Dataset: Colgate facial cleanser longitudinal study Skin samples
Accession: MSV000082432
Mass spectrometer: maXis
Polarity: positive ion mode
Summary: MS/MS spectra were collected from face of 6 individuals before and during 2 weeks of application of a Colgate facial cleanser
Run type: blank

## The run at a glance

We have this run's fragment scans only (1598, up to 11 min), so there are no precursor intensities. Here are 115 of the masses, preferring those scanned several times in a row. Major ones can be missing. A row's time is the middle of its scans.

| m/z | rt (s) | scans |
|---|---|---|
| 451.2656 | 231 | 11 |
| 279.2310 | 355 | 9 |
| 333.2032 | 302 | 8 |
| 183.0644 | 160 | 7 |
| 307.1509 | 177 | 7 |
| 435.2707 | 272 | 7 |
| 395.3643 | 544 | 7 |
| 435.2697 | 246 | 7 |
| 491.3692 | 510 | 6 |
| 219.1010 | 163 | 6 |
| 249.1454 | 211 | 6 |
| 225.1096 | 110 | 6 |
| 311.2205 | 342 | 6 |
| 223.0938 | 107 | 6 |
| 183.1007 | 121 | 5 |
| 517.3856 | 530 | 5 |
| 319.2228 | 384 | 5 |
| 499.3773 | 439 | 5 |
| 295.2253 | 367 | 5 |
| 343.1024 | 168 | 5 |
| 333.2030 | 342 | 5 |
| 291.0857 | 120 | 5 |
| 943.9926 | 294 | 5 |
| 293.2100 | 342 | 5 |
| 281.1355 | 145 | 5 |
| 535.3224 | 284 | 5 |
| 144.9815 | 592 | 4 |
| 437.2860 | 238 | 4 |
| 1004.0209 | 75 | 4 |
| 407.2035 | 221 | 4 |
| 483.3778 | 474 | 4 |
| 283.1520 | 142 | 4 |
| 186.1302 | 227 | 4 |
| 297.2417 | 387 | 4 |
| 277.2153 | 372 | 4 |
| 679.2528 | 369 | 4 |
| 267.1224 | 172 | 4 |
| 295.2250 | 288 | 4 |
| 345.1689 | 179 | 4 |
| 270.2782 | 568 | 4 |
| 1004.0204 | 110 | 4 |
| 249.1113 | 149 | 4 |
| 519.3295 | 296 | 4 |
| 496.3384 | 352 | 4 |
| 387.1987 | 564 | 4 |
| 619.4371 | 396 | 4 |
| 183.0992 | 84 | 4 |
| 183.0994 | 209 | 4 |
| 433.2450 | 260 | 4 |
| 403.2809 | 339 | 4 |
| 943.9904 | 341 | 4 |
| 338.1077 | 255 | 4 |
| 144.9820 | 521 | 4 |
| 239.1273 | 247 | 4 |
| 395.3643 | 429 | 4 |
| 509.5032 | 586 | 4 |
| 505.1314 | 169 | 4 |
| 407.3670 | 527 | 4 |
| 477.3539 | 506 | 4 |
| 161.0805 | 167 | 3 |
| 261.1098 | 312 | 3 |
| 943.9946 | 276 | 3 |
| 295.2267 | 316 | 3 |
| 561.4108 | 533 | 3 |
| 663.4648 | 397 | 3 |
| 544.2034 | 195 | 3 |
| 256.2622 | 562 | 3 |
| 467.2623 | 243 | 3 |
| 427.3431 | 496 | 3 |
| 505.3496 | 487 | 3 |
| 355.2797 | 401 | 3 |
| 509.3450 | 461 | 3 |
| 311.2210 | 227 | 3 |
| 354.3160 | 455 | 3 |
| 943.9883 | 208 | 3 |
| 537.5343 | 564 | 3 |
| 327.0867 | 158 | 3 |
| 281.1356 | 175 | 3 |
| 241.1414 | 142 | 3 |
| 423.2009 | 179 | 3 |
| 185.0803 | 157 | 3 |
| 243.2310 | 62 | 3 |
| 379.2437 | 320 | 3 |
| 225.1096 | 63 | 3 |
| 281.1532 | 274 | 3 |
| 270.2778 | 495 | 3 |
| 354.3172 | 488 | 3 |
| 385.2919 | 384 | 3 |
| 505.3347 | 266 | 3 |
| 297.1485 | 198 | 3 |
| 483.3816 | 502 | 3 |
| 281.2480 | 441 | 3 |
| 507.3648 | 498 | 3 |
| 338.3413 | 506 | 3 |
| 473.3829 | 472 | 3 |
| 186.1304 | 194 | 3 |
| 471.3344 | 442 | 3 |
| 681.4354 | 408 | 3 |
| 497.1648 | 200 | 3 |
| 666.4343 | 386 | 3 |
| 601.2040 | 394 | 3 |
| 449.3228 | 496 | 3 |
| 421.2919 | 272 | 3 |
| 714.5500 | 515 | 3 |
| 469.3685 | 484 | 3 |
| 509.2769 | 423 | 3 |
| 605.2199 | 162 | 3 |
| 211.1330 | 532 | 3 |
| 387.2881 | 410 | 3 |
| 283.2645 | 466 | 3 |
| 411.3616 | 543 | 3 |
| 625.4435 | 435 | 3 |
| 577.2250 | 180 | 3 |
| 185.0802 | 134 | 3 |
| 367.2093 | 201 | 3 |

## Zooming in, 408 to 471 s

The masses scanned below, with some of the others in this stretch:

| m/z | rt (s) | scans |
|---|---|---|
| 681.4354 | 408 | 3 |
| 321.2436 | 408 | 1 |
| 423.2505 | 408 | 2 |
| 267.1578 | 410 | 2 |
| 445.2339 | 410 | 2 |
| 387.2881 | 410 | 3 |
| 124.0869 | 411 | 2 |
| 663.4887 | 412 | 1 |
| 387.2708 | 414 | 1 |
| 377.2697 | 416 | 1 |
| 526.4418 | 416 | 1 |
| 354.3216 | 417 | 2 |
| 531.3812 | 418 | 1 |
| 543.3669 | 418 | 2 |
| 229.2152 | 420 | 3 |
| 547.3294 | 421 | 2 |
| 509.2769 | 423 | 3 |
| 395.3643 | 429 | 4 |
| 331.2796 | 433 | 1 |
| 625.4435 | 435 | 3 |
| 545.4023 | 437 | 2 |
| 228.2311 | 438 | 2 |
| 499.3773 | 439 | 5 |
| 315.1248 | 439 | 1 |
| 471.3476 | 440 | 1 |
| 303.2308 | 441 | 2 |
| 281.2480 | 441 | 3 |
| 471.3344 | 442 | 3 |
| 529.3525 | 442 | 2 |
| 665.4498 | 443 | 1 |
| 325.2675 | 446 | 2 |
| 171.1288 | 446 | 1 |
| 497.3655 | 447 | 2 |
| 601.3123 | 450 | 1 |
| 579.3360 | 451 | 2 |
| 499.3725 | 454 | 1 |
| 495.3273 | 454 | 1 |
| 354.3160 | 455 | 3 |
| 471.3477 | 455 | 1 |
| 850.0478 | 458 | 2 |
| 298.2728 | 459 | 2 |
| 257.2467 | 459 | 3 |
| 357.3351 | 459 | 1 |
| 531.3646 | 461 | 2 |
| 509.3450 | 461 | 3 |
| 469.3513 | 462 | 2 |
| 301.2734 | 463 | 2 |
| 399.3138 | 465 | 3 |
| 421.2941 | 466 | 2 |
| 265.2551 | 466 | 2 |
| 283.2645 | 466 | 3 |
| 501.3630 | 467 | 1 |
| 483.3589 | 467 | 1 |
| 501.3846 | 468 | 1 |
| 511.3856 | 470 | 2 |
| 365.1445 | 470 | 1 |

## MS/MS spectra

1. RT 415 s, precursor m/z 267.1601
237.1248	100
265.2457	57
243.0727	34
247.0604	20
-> Best ion formula, uncertain: C15H23O4+. A better scan would help confirm this.

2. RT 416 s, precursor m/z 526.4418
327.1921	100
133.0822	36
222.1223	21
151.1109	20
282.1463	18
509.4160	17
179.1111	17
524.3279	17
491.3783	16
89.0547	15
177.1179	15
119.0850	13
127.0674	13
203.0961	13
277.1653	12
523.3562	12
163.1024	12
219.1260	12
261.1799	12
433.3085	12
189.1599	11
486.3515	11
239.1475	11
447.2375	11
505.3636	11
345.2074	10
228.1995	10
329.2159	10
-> Precursor loses NH3 to 509.4160. Fragments with one fitting formula: 119.0850 C9H11+. No formula scored well. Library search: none.

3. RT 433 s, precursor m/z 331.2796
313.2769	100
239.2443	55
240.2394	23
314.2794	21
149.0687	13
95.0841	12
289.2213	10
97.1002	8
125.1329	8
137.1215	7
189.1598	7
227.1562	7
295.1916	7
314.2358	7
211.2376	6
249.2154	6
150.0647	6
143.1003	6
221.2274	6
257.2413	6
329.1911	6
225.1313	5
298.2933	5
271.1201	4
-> Fragments with one fitting formula: 125.1329 C9H17+, 97.1002 C7H13+. No formula scored well. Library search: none.

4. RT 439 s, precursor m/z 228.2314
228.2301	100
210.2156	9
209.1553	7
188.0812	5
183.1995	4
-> Best ion formula, uncertain: C14H30NO+. A better scan would help confirm this.

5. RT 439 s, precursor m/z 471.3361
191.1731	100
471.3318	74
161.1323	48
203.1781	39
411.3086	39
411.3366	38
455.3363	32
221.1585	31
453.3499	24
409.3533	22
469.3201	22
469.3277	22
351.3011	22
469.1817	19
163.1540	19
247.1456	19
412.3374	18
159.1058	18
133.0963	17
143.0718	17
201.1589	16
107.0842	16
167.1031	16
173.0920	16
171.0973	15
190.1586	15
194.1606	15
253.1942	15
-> Fragments with one fitting formula: 163.1540 C6H19N4O+, 161.1323 C12H17+, 133.0963 C5H13N2O2+. No formula scored well. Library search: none.

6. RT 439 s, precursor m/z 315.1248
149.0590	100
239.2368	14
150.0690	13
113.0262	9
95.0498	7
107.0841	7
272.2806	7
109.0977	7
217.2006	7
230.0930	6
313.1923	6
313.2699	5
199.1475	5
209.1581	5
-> [M+H]+ of C18H18O5; best candidate, uncertain: Diethylene glycol dibenzoate, O=C(OCCOCCOC(=O)c1ccccc1)c1ccccc1. A better scan would help confirm this.
Chance of each structure for C18H18O5 [M+H]+:
  Diethylene glycol dibenzoate, O=C(OCCOCCOC(=O)c1ccccc1)c1ccccc1, p=0.60
  something else, p=0.40

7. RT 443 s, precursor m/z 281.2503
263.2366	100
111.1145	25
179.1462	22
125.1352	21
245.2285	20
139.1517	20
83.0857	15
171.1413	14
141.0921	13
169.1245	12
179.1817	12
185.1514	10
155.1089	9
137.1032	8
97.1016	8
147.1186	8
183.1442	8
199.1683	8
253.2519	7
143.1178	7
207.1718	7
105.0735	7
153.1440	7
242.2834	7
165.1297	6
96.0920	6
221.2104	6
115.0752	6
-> Precursor loses 2 H2O to 245.2285. Fragments with one fitting formula: 141.0921 C8H13O2+, 97.1016 C7H13+. No formula scored well. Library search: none.

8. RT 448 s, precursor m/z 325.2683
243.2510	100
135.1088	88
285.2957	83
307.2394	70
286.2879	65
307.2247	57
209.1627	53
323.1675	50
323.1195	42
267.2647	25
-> Composition C18H38NaO3+; not identified further. Another ion of the same compound would help confirm this.

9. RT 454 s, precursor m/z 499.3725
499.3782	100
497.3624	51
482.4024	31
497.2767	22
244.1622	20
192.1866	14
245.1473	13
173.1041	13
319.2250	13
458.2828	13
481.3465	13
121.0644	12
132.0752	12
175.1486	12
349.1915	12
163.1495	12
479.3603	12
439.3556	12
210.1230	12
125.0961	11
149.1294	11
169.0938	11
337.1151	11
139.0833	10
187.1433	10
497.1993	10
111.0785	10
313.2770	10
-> Best ion formula, uncertain: C30H52NaO4+. A better scan would help confirm this.

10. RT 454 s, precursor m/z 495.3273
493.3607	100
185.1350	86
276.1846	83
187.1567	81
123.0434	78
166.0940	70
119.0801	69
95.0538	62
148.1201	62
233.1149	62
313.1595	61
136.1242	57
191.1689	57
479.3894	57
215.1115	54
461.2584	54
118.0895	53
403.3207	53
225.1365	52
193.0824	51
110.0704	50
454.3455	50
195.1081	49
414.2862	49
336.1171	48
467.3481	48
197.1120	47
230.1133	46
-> Fragments with one fitting formula: 119.0801 C4H11N2O2+. No formula scored well. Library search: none.

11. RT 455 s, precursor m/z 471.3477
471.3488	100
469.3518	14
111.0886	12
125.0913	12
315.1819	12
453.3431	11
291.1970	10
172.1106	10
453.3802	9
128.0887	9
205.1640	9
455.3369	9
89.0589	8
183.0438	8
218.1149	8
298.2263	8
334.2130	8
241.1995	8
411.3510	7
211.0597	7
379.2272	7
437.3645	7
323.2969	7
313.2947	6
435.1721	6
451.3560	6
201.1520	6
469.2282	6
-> Fragment formulas: 291.1970 C18H27O3+, 183.0438 C12H7O2+. Best ion formula, uncertain: C30H47O4+.

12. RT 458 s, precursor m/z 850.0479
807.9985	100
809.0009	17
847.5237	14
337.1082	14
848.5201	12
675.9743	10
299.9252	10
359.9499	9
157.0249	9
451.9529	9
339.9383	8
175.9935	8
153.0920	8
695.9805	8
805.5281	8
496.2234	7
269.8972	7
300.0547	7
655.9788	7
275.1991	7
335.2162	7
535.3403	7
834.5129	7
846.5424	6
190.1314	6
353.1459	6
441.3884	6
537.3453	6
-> Precursor loses C3H6 to 807.9985. Fragments with one fitting formula: 153.0920 C9H13O2+. No formula scored well. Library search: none.

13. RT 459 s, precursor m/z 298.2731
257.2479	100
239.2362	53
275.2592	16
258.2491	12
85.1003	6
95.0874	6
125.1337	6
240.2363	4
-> Composition C18H36NO2+; not identified further. A better scan would help confirm this.

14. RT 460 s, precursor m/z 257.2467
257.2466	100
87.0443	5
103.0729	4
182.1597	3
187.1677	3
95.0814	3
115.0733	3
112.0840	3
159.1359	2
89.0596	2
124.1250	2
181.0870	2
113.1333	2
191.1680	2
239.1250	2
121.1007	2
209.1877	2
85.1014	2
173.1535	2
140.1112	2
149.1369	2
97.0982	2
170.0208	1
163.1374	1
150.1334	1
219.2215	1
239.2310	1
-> Peaks explained: 187.1677 C11H23O2+, 87.0443 C4H7O2+. C16H33O2+; most likely C16H32O2 as [M+H]+. No structure assigned.

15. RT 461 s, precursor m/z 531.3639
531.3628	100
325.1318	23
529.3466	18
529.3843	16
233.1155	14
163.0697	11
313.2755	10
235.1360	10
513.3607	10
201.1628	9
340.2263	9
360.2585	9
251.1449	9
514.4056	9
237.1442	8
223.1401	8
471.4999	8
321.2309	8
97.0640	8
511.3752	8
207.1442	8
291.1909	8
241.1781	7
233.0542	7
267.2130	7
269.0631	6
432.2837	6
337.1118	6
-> Best ion formula, uncertain: C32H51O6+. A better scan would help confirm this.

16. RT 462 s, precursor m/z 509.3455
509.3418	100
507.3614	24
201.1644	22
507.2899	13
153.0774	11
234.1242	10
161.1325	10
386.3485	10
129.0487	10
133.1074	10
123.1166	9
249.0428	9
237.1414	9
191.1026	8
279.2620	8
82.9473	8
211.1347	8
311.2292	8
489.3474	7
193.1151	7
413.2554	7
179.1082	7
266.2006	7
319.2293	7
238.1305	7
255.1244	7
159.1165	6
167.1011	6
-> Fragments with one fitting formula: 161.1325 C12H17+, 159.1165 C12H15+, 123.1166 C9H15+. No formula scored well. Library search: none.

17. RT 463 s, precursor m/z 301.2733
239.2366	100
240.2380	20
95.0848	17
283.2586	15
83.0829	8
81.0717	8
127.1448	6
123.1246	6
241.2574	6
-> Best ion formula, uncertain: C18H37O3+. A better scan would help confirm this.
Chance of each structure for C18H36O3 [M+H]+:
  2-hydroxyoctadecanoate, CCCCCCCCCCCCCCCCC(O)C(=O)O, p=0.07
  4-[2-(2-hydroxyethoxy)ethyl]-2,2-dimethyldodecan-3-one, CCCCCCCCC(CCOCCO)C(=O)C(C)(C)C, p=0.03
  something else, p=0.90

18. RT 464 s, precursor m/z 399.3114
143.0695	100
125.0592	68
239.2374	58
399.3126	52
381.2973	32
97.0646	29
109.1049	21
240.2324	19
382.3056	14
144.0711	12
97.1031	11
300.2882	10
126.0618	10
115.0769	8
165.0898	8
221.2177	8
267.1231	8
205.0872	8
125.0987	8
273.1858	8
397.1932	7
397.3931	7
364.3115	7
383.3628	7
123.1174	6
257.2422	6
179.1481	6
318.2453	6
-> Peaks explained: 143.0695 C7H11O3+, 125.0592 C7H9O2+. C23H43O5+; most likely C23H42O5 as [M+H]+. No structure assigned.

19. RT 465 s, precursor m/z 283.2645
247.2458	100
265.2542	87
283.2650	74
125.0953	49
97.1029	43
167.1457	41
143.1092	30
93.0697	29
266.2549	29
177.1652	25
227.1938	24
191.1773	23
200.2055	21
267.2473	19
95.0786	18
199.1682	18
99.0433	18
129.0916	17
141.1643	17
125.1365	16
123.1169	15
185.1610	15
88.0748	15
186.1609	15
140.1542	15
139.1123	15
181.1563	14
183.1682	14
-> Precursor loses H2O to 265.2542. Best ion formula, uncertain: C18H35O2+.

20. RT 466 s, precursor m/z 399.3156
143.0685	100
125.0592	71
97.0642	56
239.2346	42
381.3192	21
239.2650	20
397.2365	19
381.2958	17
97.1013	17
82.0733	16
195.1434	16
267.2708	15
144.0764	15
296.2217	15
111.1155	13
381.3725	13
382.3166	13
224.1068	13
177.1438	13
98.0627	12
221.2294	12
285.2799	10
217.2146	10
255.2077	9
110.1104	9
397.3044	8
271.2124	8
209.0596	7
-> Fragments with one fitting formula: 111.1155 C8H15+, 97.1013 C7H13+. No formula scored well. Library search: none.

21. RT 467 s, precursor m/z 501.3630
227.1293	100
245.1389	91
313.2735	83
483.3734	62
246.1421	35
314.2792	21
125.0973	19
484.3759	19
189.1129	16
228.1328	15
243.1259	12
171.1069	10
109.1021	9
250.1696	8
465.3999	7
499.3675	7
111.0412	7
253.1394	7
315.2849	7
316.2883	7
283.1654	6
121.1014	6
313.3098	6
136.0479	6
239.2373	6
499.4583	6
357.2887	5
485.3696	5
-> Fragments with one fitting formula: 121.1014 C9H13+, 109.1021 C8H13+. No formula scored well. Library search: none.

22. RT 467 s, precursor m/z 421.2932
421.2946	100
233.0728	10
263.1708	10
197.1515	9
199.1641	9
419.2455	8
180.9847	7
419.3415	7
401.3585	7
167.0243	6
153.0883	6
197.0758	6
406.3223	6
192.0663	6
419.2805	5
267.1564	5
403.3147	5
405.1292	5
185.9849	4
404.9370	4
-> Appears at about the same time as scan 18, and together they fit one molecule, C23H42O5, as [M+H]+ there and [M+Na]+ here. The ion is then C23H42NaO5+.

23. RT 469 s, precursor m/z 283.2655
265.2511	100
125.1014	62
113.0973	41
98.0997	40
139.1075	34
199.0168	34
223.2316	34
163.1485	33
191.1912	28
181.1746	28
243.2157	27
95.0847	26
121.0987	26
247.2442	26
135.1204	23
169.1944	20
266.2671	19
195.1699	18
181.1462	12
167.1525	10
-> Precursor loses 2 H2O to 247.2442. Fragments with one fitting formula: 113.0973 C7H13O+. No formula scored well. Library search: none.

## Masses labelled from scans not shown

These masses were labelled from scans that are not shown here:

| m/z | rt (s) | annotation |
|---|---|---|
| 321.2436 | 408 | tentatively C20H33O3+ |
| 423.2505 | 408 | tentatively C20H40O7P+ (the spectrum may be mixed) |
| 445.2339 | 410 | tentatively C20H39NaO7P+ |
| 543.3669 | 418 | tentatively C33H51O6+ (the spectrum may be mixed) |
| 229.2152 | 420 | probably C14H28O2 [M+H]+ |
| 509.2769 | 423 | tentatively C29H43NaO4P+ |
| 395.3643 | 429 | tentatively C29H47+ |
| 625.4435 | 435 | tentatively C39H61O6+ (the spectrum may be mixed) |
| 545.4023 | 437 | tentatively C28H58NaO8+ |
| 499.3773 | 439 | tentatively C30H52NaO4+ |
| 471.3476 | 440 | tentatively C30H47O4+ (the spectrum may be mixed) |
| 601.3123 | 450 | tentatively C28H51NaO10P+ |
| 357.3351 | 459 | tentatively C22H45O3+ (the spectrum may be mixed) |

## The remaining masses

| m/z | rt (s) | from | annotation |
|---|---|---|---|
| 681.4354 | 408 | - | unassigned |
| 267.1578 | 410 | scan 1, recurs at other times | tentatively C15H23O4+ (perhaps background, or a peak's tail) |
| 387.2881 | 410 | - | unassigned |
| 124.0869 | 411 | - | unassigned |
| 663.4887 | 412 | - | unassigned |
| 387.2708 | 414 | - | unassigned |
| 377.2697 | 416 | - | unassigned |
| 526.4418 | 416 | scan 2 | unassigned |
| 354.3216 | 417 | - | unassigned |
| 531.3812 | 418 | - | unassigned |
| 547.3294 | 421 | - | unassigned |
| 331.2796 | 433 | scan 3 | unassigned |
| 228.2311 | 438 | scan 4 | tentatively C14H30NO+ |
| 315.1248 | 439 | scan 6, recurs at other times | tentatively Diethylene glycol dibenzoate, C18H18O5 [M+H]+, usually a lab contaminant (perhaps background, or a peak's tail) |
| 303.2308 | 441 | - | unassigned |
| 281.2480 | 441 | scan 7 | unassigned |
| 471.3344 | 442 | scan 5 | unassigned |
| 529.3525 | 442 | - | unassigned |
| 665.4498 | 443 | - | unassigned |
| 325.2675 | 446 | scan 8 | probably C18H38NaO3+ |
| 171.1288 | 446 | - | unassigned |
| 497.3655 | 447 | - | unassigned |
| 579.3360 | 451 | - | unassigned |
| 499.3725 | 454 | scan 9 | tentatively C30H52NaO4+ |
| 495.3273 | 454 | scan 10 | unassigned |
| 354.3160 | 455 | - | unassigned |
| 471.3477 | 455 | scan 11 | tentatively C30H47O4+ |
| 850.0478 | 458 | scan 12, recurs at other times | unassigned (perhaps background, or a peak's tail) |
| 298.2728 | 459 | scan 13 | probably C18H36NO2+ |
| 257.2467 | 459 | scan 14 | probably C16H32O2 [M+H]+ |
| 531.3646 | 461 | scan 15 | tentatively C32H51O6+ |
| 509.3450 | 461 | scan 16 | unassigned |
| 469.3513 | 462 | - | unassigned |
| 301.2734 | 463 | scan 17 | tentatively C18H37O3+ |
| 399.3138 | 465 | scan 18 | probably C23H42O5 [M+H]+ |
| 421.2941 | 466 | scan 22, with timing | probably [M+Na]+ of the molecule that gives 399.3138 (C23H42O5) |
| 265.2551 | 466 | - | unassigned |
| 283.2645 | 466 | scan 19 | tentatively C18H35O2+ |
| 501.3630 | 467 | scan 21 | unassigned |
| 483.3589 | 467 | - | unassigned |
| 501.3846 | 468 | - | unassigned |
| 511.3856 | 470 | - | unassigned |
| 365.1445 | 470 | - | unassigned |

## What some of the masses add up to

- At 465 s, 2 masses probably come from one molecule, C23H42O5: 399.3138 [M+H]+ and 421.2941 [M+Na]+.